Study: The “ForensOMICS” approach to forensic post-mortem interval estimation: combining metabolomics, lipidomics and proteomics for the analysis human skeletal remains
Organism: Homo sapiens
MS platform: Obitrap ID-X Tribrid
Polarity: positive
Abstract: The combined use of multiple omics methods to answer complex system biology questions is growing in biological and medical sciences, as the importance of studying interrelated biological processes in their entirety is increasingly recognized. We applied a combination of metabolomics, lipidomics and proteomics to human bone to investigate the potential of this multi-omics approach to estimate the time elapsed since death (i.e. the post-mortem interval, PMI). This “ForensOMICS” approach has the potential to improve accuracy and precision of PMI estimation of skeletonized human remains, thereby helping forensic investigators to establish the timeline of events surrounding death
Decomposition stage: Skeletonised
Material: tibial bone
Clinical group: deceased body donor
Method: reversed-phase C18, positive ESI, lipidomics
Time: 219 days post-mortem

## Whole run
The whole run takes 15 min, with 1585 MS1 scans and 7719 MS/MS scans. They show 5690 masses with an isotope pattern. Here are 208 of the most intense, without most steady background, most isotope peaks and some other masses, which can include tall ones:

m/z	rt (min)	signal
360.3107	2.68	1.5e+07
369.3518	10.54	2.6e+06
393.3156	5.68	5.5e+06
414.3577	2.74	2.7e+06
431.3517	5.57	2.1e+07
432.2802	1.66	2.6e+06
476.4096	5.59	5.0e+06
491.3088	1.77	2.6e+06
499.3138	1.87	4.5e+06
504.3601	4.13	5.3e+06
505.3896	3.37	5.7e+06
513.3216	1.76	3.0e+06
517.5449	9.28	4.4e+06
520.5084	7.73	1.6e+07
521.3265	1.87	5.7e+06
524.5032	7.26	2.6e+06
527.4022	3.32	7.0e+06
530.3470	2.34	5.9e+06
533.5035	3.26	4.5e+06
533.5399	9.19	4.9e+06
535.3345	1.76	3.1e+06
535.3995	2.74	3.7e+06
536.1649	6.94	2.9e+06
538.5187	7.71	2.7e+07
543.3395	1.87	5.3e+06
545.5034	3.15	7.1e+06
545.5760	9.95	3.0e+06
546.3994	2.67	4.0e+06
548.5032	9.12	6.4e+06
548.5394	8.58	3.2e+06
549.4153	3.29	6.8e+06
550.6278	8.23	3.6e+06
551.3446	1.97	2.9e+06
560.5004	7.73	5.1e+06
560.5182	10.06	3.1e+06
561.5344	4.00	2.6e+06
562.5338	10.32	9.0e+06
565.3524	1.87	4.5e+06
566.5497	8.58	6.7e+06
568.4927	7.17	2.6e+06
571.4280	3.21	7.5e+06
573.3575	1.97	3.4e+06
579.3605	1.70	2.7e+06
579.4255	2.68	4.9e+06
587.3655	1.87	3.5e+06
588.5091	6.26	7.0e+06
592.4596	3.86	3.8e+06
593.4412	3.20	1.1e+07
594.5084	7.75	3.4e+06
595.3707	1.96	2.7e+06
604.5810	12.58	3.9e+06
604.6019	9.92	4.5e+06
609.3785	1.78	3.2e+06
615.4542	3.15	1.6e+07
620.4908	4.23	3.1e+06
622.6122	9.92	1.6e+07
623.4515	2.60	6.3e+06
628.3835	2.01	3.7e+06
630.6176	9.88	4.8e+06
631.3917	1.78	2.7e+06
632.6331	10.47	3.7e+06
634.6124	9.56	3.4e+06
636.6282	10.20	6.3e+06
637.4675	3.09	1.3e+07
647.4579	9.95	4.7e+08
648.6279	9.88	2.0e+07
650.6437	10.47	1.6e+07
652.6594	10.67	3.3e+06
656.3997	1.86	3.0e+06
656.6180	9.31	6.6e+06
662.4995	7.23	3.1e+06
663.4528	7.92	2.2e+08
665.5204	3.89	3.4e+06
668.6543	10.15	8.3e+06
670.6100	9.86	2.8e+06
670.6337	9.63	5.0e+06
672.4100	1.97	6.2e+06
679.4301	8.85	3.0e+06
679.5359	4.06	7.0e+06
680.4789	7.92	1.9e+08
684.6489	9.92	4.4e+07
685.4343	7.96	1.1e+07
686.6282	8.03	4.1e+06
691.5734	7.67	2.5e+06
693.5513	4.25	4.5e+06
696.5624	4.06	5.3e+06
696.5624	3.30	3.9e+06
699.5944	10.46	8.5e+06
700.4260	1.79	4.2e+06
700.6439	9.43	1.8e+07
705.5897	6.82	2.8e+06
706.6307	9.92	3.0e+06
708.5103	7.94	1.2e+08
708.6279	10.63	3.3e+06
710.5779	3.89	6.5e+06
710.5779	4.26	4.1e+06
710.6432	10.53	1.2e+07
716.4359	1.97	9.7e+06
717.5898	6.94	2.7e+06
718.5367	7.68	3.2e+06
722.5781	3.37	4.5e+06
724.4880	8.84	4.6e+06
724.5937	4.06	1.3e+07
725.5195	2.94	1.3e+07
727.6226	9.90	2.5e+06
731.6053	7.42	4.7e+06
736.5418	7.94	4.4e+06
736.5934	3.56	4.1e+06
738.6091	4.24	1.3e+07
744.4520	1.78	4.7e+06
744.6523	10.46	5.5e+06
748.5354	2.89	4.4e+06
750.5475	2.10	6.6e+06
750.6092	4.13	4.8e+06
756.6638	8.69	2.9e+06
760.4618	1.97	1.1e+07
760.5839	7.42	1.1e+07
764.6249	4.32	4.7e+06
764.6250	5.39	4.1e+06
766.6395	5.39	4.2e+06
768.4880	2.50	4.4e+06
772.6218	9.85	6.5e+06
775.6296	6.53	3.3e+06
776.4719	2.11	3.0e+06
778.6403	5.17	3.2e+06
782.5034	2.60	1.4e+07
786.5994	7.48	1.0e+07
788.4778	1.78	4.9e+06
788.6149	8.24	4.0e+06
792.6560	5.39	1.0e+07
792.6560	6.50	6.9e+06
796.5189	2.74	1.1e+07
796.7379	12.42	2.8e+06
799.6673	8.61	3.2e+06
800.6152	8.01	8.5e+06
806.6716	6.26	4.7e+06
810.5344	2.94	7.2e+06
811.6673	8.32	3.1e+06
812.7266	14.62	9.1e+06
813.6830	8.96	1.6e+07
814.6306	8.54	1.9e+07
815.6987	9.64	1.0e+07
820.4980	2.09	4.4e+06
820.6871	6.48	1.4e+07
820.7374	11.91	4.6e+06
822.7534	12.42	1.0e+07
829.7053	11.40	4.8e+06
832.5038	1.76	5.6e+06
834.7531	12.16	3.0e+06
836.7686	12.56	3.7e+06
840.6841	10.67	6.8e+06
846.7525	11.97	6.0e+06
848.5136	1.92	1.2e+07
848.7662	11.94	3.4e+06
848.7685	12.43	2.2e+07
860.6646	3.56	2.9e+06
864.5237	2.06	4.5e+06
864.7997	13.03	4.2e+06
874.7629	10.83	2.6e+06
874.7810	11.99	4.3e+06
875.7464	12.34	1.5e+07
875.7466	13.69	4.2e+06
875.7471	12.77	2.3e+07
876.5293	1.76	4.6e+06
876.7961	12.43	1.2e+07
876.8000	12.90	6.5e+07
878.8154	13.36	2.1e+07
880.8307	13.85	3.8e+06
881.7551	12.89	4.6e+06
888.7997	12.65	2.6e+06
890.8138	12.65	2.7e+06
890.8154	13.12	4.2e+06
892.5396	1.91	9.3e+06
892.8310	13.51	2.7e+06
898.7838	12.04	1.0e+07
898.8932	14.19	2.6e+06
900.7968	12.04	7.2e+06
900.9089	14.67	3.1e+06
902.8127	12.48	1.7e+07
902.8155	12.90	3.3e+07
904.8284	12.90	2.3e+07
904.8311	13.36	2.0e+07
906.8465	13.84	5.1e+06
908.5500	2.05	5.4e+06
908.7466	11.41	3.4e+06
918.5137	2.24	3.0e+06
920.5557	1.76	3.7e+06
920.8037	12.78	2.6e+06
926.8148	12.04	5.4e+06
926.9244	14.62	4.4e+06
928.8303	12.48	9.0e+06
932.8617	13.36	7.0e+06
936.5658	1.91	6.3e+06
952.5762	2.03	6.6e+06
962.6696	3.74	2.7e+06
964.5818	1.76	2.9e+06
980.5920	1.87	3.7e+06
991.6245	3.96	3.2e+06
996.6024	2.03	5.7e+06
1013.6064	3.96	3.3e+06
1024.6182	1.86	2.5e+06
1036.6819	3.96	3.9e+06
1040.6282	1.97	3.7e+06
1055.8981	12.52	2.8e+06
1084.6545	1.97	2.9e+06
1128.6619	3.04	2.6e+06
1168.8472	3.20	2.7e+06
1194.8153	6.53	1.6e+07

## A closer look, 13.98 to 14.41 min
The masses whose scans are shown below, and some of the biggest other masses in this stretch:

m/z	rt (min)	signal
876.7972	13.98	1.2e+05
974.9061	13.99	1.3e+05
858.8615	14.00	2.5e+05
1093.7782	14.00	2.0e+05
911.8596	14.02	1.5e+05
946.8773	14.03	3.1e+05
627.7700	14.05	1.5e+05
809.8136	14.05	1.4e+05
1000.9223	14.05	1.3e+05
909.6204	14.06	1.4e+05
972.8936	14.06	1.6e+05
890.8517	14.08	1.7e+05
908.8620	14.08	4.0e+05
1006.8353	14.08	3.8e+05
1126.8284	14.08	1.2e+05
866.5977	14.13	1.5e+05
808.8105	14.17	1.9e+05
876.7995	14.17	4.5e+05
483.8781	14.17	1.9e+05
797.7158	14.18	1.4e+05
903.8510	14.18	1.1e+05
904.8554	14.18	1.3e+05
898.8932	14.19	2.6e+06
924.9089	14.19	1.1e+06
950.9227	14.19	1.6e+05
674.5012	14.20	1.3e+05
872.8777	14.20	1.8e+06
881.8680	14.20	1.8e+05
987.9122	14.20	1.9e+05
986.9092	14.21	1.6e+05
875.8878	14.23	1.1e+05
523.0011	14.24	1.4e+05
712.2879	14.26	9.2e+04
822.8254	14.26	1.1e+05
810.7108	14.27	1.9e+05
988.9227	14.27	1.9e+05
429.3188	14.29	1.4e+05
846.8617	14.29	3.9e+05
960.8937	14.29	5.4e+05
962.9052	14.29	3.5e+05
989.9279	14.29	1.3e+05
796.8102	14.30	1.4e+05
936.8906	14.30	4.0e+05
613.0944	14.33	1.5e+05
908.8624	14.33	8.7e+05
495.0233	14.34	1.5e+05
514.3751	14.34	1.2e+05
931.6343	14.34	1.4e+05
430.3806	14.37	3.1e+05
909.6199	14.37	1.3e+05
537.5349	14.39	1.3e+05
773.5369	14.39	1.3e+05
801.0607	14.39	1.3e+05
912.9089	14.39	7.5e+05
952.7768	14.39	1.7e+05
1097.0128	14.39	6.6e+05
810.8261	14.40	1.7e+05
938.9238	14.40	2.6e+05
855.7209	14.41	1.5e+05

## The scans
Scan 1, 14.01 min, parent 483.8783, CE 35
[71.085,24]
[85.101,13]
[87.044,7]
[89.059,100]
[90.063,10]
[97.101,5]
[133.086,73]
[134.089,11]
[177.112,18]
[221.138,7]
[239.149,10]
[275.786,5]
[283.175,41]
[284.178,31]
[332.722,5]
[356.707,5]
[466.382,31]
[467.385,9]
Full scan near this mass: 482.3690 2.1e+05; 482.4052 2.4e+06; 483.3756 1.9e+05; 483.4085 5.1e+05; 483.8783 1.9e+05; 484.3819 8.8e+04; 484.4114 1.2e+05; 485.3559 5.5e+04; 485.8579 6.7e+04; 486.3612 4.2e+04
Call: Low-mass fragments fit 97.101 C7H13+, 89.059 C4H9O2+, 87.044 C4H7O2+, 85.101 C6H13+, 71.085 C5H11+. Often a marker: 89.059 (polyethylene glycol unit); isomers are possible. No formula scored well. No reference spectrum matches. The spectrum may be mixed.

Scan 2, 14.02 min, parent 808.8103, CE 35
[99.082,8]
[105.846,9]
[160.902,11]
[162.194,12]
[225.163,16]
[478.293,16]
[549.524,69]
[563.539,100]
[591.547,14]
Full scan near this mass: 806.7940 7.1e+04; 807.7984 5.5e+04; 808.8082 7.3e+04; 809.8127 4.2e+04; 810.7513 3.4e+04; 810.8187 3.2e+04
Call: Ion formula probably C52H106NO4+. A better scan would help confirm this. Much of the strong signal is not assigned to this ion.

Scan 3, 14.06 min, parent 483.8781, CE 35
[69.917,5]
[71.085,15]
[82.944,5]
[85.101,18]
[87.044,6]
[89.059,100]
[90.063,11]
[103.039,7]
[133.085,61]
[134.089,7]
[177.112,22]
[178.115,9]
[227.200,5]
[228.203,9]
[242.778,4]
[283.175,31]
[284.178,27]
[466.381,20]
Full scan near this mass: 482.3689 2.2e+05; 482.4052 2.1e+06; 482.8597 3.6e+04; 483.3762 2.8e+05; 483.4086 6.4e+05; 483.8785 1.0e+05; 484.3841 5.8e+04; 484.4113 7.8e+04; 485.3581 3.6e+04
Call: Low-mass fragments fit 103.039 C4H7O3+, 89.059 C4H9O2+, 87.044 C4H7O2+, 85.101 C6H13+, 71.085 C5H11+. Often a marker: 89.059 (polyethylene glycol unit); isomers are possible. No formula scored well. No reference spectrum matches. The spectrum may be mixed.

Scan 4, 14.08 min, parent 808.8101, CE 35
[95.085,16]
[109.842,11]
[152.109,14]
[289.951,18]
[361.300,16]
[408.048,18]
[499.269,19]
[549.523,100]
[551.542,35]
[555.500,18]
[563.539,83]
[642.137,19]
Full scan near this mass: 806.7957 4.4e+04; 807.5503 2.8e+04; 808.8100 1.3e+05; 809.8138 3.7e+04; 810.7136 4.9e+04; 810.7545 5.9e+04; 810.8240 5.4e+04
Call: Ion formula probably C52H106NO4+. A better scan would help confirm this. Much of the strong signal is not assigned to this ion.

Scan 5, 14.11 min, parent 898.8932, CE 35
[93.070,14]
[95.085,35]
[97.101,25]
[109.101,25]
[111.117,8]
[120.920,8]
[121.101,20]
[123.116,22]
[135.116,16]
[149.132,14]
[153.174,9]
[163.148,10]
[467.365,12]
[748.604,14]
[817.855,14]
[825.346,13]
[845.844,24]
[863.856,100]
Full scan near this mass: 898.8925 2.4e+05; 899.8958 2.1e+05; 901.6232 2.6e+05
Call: Ion C60H116NO3+, likely [M+NH4]+ of C60H112O3; structure open.
Fragment ions: 863.856 = C60H111O2+ (loss of H2O + NH3) | 845.844 = C60H109O+ (loss of 2 H2O + NH3) | 163.148 = C12H19+ | 149.132 = C11H17+ | 135.116 = C10H15+ | 123.116 = C9H15+ | 121.101 = C9H13+ | 111.117 = C8H15+ | 109.101 = C8H13+ | 97.101 = C7H13+ | 95.085 = C7H11+ | 93.070 = C7H9+

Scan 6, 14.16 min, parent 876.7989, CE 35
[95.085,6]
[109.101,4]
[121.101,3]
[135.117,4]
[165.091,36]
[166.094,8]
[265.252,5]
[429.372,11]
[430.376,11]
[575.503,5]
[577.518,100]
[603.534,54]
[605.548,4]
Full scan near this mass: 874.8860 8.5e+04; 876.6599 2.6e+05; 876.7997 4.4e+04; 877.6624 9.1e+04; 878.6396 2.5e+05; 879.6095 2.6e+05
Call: Ion C55H106NO6+, likely [M+NH4]+ of C55H102O6; structure open. Class: Glycerolipids.
Fragment ions: 603.534 = C39H71O4+ | 577.518 = C37H69O4+ | 575.503 = C37H67O4+ | 429.372 = C29H49O2+ | 265.252 = C18H33O+ | 165.091 = C10H13O2+ | 109.101 = C8H13+ | 95.085 = C7H11+

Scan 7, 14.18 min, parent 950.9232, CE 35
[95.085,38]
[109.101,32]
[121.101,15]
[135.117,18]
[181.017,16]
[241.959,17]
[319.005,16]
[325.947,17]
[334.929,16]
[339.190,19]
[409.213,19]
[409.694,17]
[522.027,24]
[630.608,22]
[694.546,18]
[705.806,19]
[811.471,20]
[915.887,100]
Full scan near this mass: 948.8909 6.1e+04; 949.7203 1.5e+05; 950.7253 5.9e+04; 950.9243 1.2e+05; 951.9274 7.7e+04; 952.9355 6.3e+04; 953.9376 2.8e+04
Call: Precursor loses H2O + NH3 to 915.887. Low-mass fragments fit 135.117 C10H15+, 121.101 C9H13+, 109.101 C8H13+, 95.085 C7H11+. No formula scored well. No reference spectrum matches.

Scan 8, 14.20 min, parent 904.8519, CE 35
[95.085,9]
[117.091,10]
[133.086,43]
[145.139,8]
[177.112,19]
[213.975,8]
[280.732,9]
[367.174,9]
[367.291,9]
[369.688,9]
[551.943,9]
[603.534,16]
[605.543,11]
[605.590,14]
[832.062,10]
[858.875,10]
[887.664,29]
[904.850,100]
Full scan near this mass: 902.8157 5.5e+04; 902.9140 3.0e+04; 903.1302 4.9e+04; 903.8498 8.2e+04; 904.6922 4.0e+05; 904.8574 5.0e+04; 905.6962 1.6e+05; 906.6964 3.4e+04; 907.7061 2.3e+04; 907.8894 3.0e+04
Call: Low-mass fragments fit 117.091 C6H13O2+, 95.085 C7H11+. No formula scored well. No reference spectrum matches. The spectrum may be mixed.

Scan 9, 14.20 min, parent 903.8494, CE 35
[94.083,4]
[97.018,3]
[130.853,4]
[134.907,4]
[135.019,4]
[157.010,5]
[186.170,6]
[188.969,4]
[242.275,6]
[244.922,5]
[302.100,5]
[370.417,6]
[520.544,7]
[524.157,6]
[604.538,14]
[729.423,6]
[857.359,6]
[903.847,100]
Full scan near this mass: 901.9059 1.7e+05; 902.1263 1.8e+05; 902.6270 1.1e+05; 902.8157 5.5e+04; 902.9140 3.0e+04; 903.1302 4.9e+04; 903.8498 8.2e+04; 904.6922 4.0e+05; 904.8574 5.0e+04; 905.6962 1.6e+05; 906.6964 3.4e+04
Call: Appears at about the same time as scan 5, and together they fit one molecule, C60H112O3, as [M+NH4]+ there and [M+Na]+ here. That would make the ion C60H112NaO3+.

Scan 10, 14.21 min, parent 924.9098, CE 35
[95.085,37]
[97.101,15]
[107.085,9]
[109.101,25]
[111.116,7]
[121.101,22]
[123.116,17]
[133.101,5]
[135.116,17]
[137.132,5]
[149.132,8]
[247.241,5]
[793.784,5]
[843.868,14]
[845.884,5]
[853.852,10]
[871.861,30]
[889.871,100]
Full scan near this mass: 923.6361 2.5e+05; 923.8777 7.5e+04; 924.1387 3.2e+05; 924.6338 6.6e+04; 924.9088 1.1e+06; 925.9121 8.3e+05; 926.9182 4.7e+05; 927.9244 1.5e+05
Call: Precursor loses H2O + NH3 to 889.871. Low-mass fragments fit 149.132 C11H17+, 137.132 C10H17+, 135.116 C10H15+, 123.116 C9H15+, 121.101 C9H13+, 111.116 C8H15+, 109.101 C8H13+, 107.085 C8H11+, 97.101 C7H13+, 95.085 C7H11+. No formula scored well. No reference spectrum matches.

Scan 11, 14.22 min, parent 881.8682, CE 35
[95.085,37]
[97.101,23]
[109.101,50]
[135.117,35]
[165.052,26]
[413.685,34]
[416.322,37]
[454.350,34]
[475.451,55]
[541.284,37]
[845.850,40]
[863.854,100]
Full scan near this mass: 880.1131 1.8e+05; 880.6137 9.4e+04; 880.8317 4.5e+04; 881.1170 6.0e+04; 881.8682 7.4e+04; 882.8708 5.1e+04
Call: Comes out with scan 5, and together they fit one molecule, C60H112O3, as [M+NH4]+ there and [M+H]+ here. Without that clue: Low-mass fragments fit 135.117 C10H15+, 109.101 C8H13+, 97.101 C7H13+, 95.085 C7H11+. No formula scored well. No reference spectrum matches.

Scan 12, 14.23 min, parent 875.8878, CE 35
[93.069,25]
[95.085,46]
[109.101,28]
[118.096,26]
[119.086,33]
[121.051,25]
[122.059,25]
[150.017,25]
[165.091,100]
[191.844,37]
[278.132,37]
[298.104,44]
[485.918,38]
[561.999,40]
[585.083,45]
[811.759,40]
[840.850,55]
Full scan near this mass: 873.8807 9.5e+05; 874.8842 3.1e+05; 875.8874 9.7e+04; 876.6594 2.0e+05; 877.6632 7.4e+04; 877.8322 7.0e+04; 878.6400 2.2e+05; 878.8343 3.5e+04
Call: Precursor loses H2O + NH3 to 840.850. Low-mass fragments fit 165.091 C10H13O2+, 109.101 C8H13+, 95.085 C7H11+, 93.069 C7H9+. No formula scored well. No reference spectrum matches.

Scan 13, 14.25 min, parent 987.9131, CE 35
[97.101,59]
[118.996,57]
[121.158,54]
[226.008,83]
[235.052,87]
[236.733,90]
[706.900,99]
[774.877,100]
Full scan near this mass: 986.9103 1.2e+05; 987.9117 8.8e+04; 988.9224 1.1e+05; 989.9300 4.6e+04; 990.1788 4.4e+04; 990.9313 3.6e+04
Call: Composition C63H120NO6+; not identified further. What was isolated is the M+1 isotope of that ion.

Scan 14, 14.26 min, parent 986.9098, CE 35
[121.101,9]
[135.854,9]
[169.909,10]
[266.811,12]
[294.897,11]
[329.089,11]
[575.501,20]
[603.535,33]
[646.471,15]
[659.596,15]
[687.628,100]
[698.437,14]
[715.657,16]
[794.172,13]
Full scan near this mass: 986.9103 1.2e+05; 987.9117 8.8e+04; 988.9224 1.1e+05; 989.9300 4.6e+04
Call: Level 3: TG 60:3 | C63H116O6 | [M+NH4]+.
Fragment ions: 715.657 = C47H87O4+ | 687.628 = C45H83O4+ | 659.596 = C43H79O4+ | 575.501 = C37H67O4+ | 121.101 = C9H13+

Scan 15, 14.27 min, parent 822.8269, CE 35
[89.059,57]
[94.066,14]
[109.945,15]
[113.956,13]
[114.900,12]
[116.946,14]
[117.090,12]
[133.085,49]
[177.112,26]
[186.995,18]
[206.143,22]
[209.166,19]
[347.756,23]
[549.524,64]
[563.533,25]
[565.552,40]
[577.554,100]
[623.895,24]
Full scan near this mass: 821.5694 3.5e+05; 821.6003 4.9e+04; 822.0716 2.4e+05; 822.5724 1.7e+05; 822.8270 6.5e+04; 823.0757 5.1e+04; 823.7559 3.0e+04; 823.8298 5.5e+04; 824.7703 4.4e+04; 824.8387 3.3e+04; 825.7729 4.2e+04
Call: Low-mass fragments fit 89.059 C4H9O2+. Often a marker: 89.059 (polyethylene glycol unit); isomers are possible. No formula scored well. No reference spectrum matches. The spectrum may be mixed.

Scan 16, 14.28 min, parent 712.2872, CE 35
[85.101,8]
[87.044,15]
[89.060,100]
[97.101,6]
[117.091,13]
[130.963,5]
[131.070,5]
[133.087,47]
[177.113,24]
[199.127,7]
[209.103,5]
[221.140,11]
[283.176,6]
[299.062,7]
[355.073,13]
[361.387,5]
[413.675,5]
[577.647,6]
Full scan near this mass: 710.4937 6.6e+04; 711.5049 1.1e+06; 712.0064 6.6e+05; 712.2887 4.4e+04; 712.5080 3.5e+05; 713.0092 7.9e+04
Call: Low-mass fragments fit 97.101 C7H13+, 85.101 C6H13+. No formula scored well. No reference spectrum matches. The spectrum may be mixed.

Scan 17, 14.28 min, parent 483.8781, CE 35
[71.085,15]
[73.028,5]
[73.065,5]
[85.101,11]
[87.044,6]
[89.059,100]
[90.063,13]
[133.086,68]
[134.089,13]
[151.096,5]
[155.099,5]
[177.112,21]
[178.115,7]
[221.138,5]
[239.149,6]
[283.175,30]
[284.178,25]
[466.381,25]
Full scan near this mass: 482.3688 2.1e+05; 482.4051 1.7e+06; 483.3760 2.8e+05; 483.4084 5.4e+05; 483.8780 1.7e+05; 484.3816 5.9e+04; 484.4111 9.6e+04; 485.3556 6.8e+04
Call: Low-mass fragments fit 89.059 C4H9O2+, 87.044 C4H7O2+, 85.101 C6H13+, 73.065 C4H9O+, 73.028 C3H5O2+, 71.085 C5H11+. Often a marker: 89.059 (polyethylene glycol unit); isomers are possible. No formula scored well. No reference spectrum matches. The spectrum may be mixed.

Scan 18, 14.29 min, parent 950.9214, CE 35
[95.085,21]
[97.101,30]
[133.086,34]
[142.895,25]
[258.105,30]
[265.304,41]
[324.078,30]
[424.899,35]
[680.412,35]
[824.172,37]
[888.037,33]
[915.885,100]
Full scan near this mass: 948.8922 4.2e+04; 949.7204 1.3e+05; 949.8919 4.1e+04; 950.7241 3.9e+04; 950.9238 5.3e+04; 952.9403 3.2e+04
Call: Precursor loses H2O + NH3 to 915.885. Low-mass fragments fit 97.101 C7H13+, 95.085 C7H11+. No formula scored well. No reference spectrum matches.

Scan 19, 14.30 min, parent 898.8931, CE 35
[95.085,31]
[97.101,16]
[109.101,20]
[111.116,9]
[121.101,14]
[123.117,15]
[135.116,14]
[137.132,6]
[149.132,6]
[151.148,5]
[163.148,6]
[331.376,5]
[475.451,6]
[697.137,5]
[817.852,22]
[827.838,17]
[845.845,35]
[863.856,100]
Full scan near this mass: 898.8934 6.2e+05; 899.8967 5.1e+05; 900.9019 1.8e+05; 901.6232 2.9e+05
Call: Ion C60H116NO3+, likely [M+NH4]+ of C60H112O3; structure open.
Fragment ions: 863.856 = C60H111O2+ (loss of H2O + NH3) | 845.845 = C60H109O+ (loss of 2 H2O + NH3) | 817.852 = C59H109+ | 475.451 = C32H59O2+ | 163.148 = C12H19+ | 151.148 = C11H19+ | 149.132 = C11H17+ | 137.132 = C10H17+ | 135.116 = C10H15+ | 123.117 = C9H15+ | 121.101 = C9H13+ | 111.116 = C8H15+ | 109.101 = C8H13+ | 97.101 = C7H13+ | 95.085 = C7H11+

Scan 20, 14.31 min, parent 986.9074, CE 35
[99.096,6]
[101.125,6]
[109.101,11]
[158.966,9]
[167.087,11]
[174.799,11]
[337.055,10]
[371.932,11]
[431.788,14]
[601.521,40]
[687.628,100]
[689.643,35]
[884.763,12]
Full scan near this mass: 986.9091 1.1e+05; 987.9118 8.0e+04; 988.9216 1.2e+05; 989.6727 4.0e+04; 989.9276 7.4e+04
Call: Lipid: TG 60:3 (C63H116O6, [M+NH4]+). Sum composition; the individual chains are not resolved.
Fragment ions: 689.643 = C45H85O4+ | 687.628 = C45H83O4+ | 109.101 = C8H13+

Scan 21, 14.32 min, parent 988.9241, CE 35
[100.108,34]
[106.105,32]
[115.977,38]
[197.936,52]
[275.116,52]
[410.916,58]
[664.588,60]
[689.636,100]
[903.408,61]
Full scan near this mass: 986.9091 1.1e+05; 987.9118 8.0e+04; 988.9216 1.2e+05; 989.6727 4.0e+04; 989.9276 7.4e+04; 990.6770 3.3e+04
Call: Ion formula probably C63H122NO6+. Much of the strong signal is not assigned to this ion.

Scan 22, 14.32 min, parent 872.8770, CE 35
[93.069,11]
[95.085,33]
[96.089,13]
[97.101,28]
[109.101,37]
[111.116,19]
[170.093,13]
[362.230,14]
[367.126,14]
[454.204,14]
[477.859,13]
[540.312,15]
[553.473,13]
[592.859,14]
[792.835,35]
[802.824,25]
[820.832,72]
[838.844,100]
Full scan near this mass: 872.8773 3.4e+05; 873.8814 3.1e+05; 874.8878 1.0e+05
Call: Low-mass fragments fit 111.116 C8H15+, 109.101 C8H13+, 97.101 C7H13+, 95.085 C7H11+, 93.069 C7H9+. No formula scored well. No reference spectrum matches.

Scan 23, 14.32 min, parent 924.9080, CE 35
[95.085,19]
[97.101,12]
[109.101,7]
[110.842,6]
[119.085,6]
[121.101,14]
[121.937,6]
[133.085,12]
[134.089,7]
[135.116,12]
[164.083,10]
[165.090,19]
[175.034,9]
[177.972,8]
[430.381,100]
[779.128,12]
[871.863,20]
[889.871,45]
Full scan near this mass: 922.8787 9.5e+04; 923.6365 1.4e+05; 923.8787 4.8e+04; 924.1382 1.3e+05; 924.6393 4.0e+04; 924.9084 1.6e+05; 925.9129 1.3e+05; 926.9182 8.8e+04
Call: Precursor loses H2O + NH3 to 889.871. Low-mass fragments fit 135.116 C10H15+, 121.101 C9H13+, 119.085 C9H11+, 109.101 C8H13+, 97.101 C7H13+, 95.085 C7H11+. No formula scored well. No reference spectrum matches.

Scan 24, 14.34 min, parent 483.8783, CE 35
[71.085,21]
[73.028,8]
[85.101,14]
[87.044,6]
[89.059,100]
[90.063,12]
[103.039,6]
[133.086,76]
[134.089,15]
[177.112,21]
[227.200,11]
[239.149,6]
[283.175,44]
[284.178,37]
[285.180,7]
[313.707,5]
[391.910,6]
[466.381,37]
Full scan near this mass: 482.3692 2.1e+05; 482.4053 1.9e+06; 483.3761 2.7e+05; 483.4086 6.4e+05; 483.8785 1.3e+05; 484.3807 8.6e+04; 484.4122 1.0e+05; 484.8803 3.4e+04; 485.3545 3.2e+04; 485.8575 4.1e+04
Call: Low-mass fragments fit 103.039 C4H7O3+, 89.059 C4H9O2+, 87.044 C4H7O2+, 85.101 C6H13+, 73.028 C3H5O2+, 71.085 C5H11+. Often a marker: 89.059 (polyethylene glycol unit); isomers are possible. No formula scored well. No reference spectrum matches. The spectrum may be mixed.

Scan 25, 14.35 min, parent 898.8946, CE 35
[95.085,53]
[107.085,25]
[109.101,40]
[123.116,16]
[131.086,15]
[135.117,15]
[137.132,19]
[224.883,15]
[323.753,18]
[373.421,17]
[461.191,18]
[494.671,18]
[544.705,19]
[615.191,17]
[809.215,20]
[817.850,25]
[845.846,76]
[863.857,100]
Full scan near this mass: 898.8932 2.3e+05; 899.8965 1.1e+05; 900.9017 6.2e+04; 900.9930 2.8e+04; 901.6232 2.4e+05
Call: Ion C60H116NO3+, likely [M+NH4]+ of C60H112O3; structure open. A better scan would help confirm this.
Fragment ions: 863.857 = C60H111O2+ (loss of H2O + NH3) | 845.846 = C60H109O+ (loss of 2 H2O + NH3) | 817.850 = C59H109+ | 137.132 = C10H17+ | 135.117 = C10H15+ | 131.086 = C10H11+ | 123.116 = C9H15+ | 109.101 = C8H13+ | 107.085 = C8H11+ | 95.085 = C7H11+

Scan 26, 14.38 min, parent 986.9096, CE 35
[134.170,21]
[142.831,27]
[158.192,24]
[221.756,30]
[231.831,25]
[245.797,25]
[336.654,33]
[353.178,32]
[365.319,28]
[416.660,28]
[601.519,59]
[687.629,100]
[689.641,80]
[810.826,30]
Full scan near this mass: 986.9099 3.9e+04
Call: Composition C63H120NO6+; not identified further. Class: Glycerolipids.
Fragment ions: 810.826 = C52H108NO4+ | 689.641 = C45H85O4+ | 687.629 = C45H83O4+ | 601.519 = C39H69O4+ | 365.319 = C27H41+

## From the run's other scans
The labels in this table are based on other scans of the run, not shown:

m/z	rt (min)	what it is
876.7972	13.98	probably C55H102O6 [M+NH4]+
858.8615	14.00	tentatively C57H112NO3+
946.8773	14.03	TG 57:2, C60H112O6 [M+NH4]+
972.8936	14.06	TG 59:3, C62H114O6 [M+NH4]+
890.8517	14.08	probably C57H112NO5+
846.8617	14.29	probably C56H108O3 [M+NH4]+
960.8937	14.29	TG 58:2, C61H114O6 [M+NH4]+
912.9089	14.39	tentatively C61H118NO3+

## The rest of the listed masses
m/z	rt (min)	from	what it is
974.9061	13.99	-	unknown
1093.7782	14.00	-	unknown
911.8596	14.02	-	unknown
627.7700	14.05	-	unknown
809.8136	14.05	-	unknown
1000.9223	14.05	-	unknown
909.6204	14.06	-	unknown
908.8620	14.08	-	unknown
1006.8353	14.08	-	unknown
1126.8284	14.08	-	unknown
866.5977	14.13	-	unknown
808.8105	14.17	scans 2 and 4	tentatively C52H106NO4+ (the spectrum may be mixed)
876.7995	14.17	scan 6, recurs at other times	probably C55H102O6 [M+NH4]+ (perhaps background, or a peak's tail)
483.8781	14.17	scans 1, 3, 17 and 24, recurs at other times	unknown (perhaps background, or a peak's tail)
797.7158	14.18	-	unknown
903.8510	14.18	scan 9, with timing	probably [M+Na]+ of the molecule that gives 898.8932 (C60H112O3)
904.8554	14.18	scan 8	unknown
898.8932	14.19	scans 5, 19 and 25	probably C60H112O3 [M+NH4]+
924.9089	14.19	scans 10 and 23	unknown
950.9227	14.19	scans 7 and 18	unknown
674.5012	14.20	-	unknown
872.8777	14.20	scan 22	unknown
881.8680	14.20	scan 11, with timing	probably [M+H]+ of the molecule that gives 898.8932 (C60H112O3)
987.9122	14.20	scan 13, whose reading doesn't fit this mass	unknown
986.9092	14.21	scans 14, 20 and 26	TG 60:3, C63H116O6 [M+NH4]+
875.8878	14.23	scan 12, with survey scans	probably an isotope peak of 872.8777
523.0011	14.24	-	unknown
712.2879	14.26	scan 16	unknown
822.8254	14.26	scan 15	unknown
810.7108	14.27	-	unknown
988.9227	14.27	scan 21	tentatively C63H122NO6+ (the spectrum may be mixed)
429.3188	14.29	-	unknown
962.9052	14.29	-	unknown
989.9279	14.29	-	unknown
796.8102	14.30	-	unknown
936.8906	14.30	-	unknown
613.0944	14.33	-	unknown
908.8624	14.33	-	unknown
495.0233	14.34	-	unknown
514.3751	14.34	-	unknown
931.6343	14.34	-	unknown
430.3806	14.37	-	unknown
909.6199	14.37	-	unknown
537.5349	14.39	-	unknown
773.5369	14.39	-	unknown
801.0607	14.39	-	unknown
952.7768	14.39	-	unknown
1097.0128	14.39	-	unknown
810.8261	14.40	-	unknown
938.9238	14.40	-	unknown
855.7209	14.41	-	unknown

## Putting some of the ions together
- At 14.19 min, 3 masses probably come from one molecule, C60H112O3: 898.8932 [M+NH4]+, 881.8680 [M+H]+ and 903.8510 [M+Na]+.